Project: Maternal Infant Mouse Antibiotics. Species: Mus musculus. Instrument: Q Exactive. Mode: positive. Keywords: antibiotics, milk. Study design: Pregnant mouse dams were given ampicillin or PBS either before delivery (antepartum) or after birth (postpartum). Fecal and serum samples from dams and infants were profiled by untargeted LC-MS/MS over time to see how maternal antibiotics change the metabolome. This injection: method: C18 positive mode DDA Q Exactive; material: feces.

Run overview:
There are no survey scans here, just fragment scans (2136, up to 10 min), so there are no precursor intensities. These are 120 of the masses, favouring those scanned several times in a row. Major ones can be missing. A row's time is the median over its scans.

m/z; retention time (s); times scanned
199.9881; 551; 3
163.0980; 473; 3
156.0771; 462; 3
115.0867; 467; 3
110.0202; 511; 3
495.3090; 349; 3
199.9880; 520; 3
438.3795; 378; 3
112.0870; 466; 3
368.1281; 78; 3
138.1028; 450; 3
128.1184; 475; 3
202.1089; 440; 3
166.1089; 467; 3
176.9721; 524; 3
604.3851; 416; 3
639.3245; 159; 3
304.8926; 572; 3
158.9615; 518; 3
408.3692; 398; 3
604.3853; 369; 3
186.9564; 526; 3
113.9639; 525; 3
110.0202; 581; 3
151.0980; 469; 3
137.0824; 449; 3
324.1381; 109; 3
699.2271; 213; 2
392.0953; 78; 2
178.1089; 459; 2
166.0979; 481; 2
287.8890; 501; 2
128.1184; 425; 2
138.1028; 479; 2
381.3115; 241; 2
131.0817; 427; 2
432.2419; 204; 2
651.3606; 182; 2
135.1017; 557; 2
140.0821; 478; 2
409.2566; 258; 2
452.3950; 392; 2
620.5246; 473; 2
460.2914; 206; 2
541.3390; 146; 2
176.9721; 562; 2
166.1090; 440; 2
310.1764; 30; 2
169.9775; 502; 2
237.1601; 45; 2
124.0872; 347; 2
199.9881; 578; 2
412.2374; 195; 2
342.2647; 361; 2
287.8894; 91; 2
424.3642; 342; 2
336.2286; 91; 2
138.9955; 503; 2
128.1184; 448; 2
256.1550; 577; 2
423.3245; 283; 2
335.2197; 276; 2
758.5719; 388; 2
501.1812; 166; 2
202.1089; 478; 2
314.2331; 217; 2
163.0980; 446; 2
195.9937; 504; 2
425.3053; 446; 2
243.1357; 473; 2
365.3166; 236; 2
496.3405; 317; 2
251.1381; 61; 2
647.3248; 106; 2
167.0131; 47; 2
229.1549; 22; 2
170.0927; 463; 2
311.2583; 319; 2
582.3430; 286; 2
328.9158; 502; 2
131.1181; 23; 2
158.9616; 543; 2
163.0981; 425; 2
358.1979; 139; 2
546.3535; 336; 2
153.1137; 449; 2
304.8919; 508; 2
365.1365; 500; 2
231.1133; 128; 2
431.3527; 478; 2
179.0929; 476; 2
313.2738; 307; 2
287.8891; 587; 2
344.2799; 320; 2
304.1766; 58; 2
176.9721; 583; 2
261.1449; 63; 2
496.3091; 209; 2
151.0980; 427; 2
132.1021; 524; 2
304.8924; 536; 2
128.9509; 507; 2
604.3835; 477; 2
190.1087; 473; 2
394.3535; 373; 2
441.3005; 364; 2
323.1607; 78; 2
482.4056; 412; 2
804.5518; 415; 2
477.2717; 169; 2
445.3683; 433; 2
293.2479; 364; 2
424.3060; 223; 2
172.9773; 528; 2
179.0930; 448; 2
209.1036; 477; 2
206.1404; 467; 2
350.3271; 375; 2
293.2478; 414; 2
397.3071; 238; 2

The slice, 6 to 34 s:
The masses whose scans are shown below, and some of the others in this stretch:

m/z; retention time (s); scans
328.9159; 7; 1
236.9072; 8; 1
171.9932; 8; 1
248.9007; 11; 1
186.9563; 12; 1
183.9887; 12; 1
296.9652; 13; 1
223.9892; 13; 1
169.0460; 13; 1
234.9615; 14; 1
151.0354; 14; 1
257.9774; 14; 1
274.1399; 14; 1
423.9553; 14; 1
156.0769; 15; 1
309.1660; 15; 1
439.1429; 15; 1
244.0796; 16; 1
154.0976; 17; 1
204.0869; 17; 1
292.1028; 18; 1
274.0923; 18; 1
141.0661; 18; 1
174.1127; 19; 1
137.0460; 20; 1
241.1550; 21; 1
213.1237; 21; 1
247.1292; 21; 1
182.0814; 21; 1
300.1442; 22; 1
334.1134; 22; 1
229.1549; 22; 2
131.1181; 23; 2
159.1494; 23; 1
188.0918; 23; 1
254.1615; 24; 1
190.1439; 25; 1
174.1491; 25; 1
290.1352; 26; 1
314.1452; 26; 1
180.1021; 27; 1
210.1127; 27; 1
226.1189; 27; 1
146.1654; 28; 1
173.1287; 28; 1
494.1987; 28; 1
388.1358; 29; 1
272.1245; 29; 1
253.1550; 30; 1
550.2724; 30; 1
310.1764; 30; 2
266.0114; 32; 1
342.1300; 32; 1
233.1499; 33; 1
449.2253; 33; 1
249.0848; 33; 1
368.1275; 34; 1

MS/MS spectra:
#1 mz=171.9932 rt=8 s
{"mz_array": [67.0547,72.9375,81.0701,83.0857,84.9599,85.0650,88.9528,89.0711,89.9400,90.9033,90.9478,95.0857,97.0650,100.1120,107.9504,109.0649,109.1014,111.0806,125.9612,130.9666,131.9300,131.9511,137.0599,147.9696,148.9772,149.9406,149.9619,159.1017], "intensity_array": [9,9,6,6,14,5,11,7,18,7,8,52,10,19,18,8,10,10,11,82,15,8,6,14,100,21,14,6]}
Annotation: Reads as iron adduct ion (FeC4H8N2O2+). This scan alone may not settle the call. (p = 0.95)

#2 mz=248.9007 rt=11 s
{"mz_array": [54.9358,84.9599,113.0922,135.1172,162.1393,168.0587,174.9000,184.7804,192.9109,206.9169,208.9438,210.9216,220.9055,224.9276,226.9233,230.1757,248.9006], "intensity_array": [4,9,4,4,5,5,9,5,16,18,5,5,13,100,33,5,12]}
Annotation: Likely inorganic or metal-containing ion. (p = 0.80)

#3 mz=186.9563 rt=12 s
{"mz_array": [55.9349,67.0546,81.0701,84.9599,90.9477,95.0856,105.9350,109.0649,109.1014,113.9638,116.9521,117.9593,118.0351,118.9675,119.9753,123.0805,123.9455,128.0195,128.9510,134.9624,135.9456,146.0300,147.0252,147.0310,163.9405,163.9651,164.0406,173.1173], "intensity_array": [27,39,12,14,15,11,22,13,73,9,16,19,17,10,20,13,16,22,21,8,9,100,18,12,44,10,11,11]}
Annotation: Likely inorganic or metal-containing ion. This scan alone may not settle the call. (p = 0.78)

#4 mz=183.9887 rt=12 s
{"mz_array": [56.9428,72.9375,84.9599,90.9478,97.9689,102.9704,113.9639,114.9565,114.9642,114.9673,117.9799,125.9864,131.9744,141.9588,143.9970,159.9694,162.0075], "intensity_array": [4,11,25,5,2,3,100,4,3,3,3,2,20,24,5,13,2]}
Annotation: Likely inorganic or metal-containing ion. (p = 0.80)

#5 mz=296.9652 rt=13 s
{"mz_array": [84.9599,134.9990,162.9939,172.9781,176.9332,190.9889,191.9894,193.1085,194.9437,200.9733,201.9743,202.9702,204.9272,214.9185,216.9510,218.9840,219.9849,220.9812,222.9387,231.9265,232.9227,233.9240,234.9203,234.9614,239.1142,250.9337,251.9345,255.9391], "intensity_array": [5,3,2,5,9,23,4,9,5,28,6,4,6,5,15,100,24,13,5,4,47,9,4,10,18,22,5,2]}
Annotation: Likely inorganic or metal-containing ion. (p = 0.80)

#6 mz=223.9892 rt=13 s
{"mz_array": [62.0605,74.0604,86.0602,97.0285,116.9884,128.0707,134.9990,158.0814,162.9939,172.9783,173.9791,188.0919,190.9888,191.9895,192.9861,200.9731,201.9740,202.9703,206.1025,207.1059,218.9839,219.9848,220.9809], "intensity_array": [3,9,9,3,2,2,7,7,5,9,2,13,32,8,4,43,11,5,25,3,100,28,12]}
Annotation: Likely metal adduct ion. (p = 0.58)

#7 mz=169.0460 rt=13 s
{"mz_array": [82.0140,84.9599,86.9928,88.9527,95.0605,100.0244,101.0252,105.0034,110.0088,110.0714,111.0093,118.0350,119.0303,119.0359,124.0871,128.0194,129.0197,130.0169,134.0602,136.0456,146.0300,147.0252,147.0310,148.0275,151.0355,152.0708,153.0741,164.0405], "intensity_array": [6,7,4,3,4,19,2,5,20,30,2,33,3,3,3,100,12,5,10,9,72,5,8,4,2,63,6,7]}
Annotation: Reads as magnesium adduct ion (MgC5H9N2O3+). This scan alone may not settle the call. (p = 0.91)

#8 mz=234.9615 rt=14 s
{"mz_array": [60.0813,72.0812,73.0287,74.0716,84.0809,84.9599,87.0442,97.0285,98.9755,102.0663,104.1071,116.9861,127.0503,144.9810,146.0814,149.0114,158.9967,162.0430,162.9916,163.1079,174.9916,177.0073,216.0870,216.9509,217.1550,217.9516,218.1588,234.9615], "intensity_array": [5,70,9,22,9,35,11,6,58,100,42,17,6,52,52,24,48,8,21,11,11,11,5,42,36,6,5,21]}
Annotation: Likely inorganic or metal-containing ion. This scan alone may not settle the call. (p = 0.78)

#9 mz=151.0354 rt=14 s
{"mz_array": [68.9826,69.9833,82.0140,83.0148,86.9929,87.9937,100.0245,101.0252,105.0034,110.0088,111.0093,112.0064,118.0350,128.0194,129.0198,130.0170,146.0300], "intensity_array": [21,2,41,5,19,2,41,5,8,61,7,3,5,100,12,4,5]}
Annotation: Reads as magnesium adduct ion (MgC5H7N2O2+). (p = 0.79)

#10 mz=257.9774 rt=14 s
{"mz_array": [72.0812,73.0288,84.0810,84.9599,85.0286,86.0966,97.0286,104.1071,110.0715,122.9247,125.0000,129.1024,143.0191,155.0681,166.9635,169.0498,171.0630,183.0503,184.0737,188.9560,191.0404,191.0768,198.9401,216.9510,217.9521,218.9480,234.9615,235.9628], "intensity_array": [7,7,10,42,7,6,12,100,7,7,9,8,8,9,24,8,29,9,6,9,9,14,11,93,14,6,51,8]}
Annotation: Likely inorganic or metal-containing ion. This scan alone may not settle the call. (p = 0.78)

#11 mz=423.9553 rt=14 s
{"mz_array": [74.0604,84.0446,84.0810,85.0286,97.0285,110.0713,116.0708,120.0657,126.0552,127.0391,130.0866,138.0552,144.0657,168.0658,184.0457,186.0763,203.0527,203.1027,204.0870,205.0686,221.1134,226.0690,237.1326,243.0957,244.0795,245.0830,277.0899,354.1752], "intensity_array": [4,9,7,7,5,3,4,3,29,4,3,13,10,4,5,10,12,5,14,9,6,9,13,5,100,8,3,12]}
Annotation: Low-mass fragments fit 144.0657 C6H10NO3+, 138.0552 C7H8NO2+, 126.0552 C6H8NO2+, 85.0286 C4H5O2+, 84.0810 C5H10N+, 84.0446 C4H6NO+.

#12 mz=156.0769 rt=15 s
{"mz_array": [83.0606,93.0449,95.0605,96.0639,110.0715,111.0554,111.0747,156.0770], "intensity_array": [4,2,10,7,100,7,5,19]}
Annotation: Likely histidine, NC(Cc1c[nH]cn1)C(=O)O (C6H9N3O2, [M+H]+). (p = 0.88).
Peaks: 156.0770 C6H10N3O2+ precursor; 111.0554 C5H7N2O+ loss of CH3NO; 110.0715 C5H8N3+ histidine immonium; 95.0605 C5H7N2+ loss of CH3NO2
Possible structures for C6H9N3O2 [M+H]+ (probability): histidine, NC(Cc1c[nH]cn1)C(=O)O 0.88; other 0.12

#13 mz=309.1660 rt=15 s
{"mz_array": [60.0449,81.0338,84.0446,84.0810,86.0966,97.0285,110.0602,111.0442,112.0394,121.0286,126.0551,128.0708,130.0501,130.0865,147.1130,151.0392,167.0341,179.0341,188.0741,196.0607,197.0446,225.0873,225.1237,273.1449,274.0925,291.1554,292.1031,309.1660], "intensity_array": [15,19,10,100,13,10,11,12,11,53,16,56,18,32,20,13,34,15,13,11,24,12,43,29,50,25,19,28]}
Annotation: Ion C12H25N2O7+, likely [M+H]+ of C12H24N2O7; structure open. (p = 0.88).
Peaks: 309.1660 C12H25N2O7+ precursor; 291.1554 C12H23N2O6+ loss of H2O; 273.1449 C12H21N2O5+ loss of 2 H2O; 225.1237 C11H17N2O3+; 225.0873 C10H13N2O4+; 196.0607 C9H10NO4+; 167.0341 C8H7O4+; 151.0392 C8H7O3+; 147.1130 C6H15N2O2+ loss of C6H10O5; 130.0865 C6H12NO2+ loss of C6H13NO5; 130.0501 C5H8NO3+ loss of C7H17NO4; 128.0708 C6H10NO2+ loss of C6H15NO5; 126.0551 C6H8NO2+; 121.0286 C7H5O2+; 112.0394 C5H6NO2+; 111.0442 C6H7O2+; 110.0602 C6H8NO+; 97.0285 C5H5O2+; 86.0966 C5H12N+; 84.0810 C5H10N+; 84.0446 C4H6NO+; 81.0338 C5H5O+; 60.0449 C2H6NO+
Possible structures for C12H24N2O7 [M+H]+ (probability): fructosyl-lysine, NC(CCCCNCC(=O)C(O)C(O)C(O)CO)C(=O)O 0.28; NCCCCC(NCC(=O)C(O)C(O)C(O)CO)C(=O)O 0.04; NC(CCCCNC1OC(CO)C(O)C(O)C1O)C(=O)O 0.04; NCCCCC(NCC1(O)OC(CO)C(O)C1O)C(=O)O 0.03; other 0.61

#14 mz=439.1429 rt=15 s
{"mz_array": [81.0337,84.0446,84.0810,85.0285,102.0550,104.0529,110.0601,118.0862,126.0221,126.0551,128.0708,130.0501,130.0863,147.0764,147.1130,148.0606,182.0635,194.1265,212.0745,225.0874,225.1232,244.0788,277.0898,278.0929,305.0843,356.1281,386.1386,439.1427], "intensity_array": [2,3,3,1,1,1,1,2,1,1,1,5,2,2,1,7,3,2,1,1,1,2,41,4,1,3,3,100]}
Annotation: Tentative composition C15H28NaO13+. (p = 0.54).
Peaks: 439.1427 C15H28NaO13+ precursor; 277.0898 C9H18NaO8+ loss of C6H10O5; 81.0337 C5H5O+

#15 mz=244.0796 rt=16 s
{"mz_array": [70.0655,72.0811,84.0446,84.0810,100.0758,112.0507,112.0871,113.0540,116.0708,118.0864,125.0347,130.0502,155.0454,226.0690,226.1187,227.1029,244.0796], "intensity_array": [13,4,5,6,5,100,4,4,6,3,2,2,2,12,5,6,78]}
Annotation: Ion C8H15NNaO6+, likely [M+Na]+ of C8H15NO6; structure open.

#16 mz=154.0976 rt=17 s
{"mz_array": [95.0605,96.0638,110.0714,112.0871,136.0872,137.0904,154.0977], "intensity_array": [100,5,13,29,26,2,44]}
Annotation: Likely N-Acetylhistamine, CC(=O)NCCc1c[nH]cn1 (C7H11N3O, [M+H]+). (p = 0.87).
Peaks: 154.0977 C7H12N3O+ precursor; 136.0872 C7H10N3+ loss of H2O; 112.0871 C5H10N3+ loss of C2H2O; 110.0714 C5H8N3+ loss of C2H4O; 95.0605 C5H7N2+ from *CCc1c[nH]cn1
Possible structures for C7H11N3O [M+H]+ (probability): N-Acetylhistamine, CC(=O)NCCc1c[nH]cn1 0.87; other 0.13

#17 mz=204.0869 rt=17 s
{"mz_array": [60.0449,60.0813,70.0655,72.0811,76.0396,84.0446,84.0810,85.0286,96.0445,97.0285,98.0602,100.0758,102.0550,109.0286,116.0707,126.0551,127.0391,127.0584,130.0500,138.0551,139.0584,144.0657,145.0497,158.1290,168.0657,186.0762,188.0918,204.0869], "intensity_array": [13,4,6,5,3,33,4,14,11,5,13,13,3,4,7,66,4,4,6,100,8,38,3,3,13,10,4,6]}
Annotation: Likely N-acetylglucosamine, CC(=O)NC1C(O)OC(CO)C(O)C1O or a close isomer (C8H15NO6, [M+H-H2O]+). (p = 0.75).
Peaks: 204.0869 C8H14NO5+ precursor; 186.0762 C8H12NO4+ loss of H2O; 168.0657 C8H10NO3+ loss of 2 H2O; 144.0657 C6H10NO3+ loss of C2H4O2; 138.0551 C7H8NO2+; 130.0500 C5H8NO3+ loss of C3H6O2; 126.0551 C6H8NO2+ loss of C2H6O3; 116.0707 C5H10NO2+ loss of C3H4O3; 109.0286 C6H5O2+; 100.0758 C5H10NO+ loss of C3H4O4; 98.0602 C5H8NO+ loss of C3H6O4; 97.0285 C5H5O2+ loss of C3H9NO3; 96.0445 C5H6NO+ loss of C3H8O4; 85.0286 C4H5O2+ loss of C4H9NO3; 84.0446 C4H6NO+ loss of C4H8O4; 72.0811 C4H10N+ loss of C4H4O5; 70.0655 C4H8N+ loss of C4H6O5; 60.0449 C2H6NO+ loss of C6H8O4
Possible structures for C8H15NO6 [M+H-H2O]+ (probability): N-acetylglucosamine, CC(=O)NC1C(O)OC(CO)C(O)C1O 0.43; N-Acetyl-D-Mannosamine, CC(=O)NC(C=O)C(O)C(O)C(O)CO 0.05; CC(=O)NC1C(O)C(O)OC(CO)C1O 0.04; other 0.48

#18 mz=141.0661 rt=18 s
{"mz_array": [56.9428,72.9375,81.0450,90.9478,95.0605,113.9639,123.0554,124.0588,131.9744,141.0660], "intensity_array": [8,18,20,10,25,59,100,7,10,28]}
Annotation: Tentative composition C6H9N2O2+. (p = 0.59).
Peaks: 141.0660 C6H9N2O2+ precursor; 123.0554 C6H7N2O+ loss of H2O; 95.0605 C5H7N2+ loss of CH2O2; 81.0450 C4H5N2+ loss of C2H4O2
Possible structures for C6H8N2O2 [M+H]+ (probability): imidazole propionate, O=C(O)CCc1c[nH]cn1 0.33; other 0.67

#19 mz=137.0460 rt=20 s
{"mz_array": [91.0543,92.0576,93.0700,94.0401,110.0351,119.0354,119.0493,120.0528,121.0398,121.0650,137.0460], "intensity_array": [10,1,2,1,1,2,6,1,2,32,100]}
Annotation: Composition C5H5N4O+; not identified further. Possibly formed in the source.

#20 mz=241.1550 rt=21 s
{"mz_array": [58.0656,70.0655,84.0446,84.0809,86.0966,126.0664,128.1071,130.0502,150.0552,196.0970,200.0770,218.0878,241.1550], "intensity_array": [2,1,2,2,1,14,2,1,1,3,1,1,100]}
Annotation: Tentative composition C12H21N2O3+. This scan alone may not settle the call.

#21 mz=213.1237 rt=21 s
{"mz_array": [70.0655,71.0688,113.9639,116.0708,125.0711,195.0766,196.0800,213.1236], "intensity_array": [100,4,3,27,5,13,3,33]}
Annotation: Likely Pro-Pro, O=C(O)C1CCCN1C(=O)C1CCCN1 or a close isomer (C10H16N2O3, [M+H]+). (p = 0.73). Likely class: Carboxylic acids and derivatives.
Peaks: 213.1236 C10H17N2O3+ precursor; 125.0711 C6H9N2O+ loss of C4H8O2; 116.0708 C5H10NO2+ loss of C5H7NO; 70.0655 C4H8N+ loss of C6H9NO3

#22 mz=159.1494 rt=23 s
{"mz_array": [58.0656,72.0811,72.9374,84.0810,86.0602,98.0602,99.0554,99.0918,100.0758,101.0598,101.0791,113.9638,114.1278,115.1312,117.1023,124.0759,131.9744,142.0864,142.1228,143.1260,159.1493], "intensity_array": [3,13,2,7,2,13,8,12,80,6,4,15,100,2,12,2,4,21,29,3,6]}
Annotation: Ion C8H19N2O+, likely [M+H]+ of C8H18N2O; structure open. (p = 0.82).
Peaks: 159.1493 C8H19N2O+ precursor; 142.1228 C8H16NO+ loss of NH3; 117.1023 C5H13N2O+ loss of C3H6; 114.1278 C7H16N+ loss of CH3NO; 100.0758 C5H10NO+ loss of C3H9N; 99.0918 C5H11N2+ loss of C3H8O; 84.0810 C5H10N+ loss of C3H9NO; 72.0811 C4H10N+ loss of C4H9NO

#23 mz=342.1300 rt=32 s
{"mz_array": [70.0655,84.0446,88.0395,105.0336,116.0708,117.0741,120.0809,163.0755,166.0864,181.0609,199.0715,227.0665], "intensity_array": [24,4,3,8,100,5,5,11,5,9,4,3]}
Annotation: Ion C14H20N3O7+, likely [M+H]+ of C14H19N3O7; structure open. (p = 0.89).
Peaks: 181.0609 C8H9N2O3+ loss of C6H11NO4; 166.0864 C9H12NO2+ loss of C5H8N2O5; 163.0755 C10H11O2+ loss of C4H9N3O5; 120.0809 C8H10N+; 116.0708 C5H10NO2+; 105.0336 C7H5O+; 70.0655 C4H8N+
Possible structures (probability): O=C(O)CC(NC(=O)C1CCC(=O)N1)C(=O)N1CCCC1C(=O)O as [M+H]+ (in silico) 0.21; Glu-Asp-Pro, NC(CCC(=O)O)C(=O)NC(CC(=O)O)C(=O)N1CCCC1C(=O)O as [M+H-H2O]+ 0.03; other 0.76

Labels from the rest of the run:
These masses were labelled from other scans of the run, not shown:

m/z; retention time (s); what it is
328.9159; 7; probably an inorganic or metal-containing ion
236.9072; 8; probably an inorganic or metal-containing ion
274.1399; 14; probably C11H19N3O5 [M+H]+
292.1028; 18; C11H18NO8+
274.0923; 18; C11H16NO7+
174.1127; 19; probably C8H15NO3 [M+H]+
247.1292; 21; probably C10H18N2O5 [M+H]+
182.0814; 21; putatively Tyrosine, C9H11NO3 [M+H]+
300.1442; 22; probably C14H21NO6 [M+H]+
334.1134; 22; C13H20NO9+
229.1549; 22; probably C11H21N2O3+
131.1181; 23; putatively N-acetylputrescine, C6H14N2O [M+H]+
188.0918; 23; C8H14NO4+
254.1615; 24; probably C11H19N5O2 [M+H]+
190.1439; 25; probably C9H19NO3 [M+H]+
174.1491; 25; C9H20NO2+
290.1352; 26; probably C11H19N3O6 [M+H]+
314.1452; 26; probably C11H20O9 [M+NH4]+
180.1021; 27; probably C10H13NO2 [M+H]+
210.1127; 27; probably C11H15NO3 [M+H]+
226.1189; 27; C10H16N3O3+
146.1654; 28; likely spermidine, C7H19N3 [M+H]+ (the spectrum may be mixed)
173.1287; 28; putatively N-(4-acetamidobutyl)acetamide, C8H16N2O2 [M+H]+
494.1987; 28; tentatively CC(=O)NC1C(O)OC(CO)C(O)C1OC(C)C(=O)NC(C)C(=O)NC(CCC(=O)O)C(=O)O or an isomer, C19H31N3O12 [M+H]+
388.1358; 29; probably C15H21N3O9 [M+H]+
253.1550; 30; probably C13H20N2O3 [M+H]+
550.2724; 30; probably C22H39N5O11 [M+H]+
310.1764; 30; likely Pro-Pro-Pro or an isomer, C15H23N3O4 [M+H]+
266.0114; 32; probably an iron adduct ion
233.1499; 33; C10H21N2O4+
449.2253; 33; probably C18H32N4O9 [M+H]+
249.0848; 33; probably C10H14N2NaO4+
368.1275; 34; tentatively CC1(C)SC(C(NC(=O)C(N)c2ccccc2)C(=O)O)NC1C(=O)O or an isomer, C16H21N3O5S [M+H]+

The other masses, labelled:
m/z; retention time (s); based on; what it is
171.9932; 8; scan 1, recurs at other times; probably an iron adduct ion (perhaps background, or a peak's tail)
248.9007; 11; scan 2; probably an inorganic or metal-containing ion
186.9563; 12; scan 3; probably an inorganic or metal-containing ion
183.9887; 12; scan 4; probably an inorganic or metal-containing ion
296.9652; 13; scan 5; probably an inorganic or metal-containing ion
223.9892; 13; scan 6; probably a metal adduct ion
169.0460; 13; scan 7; probably a magnesium adduct ion
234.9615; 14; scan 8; probably an inorganic or metal-containing ion
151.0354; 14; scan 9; probably a magnesium adduct ion
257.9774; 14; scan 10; probably an inorganic or metal-containing ion
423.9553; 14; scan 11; unassigned
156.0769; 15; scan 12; likely histidine, C6H9N3O2 [M+H]+
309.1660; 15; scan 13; probably C12H24N2O7 [M+H]+
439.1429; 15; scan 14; tentatively C15H28NaO13+
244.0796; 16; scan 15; probably C8H15NO6 [M+Na]+
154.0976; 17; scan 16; likely N-Acetylhistamine, C7H11N3O [M+H]+
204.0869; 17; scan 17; likely N-acetylglucosamine or an isomer, C8H15NO6 [M+H-H2O]+
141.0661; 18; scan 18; tentatively C6H9N2O2+
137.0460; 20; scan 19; probably C5H5N4O+
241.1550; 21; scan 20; tentatively C12H21N2O3+
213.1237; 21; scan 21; likely Pro-Pro or an isomer, C10H16N2O3 [M+H]+
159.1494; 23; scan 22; probably C8H18N2O [M+H]+
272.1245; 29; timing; probably [M+H-H2O]+ of the molecule that gives 290.1352 (C11H19N3O6)
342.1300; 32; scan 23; probably C14H19N3O7 [M+H]+

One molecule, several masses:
- At 26 s, 2 masses probably come from one molecule, C11H19N3O6: 290.1352 [M+H]+ and 272.1245 [M+H-H2O]+.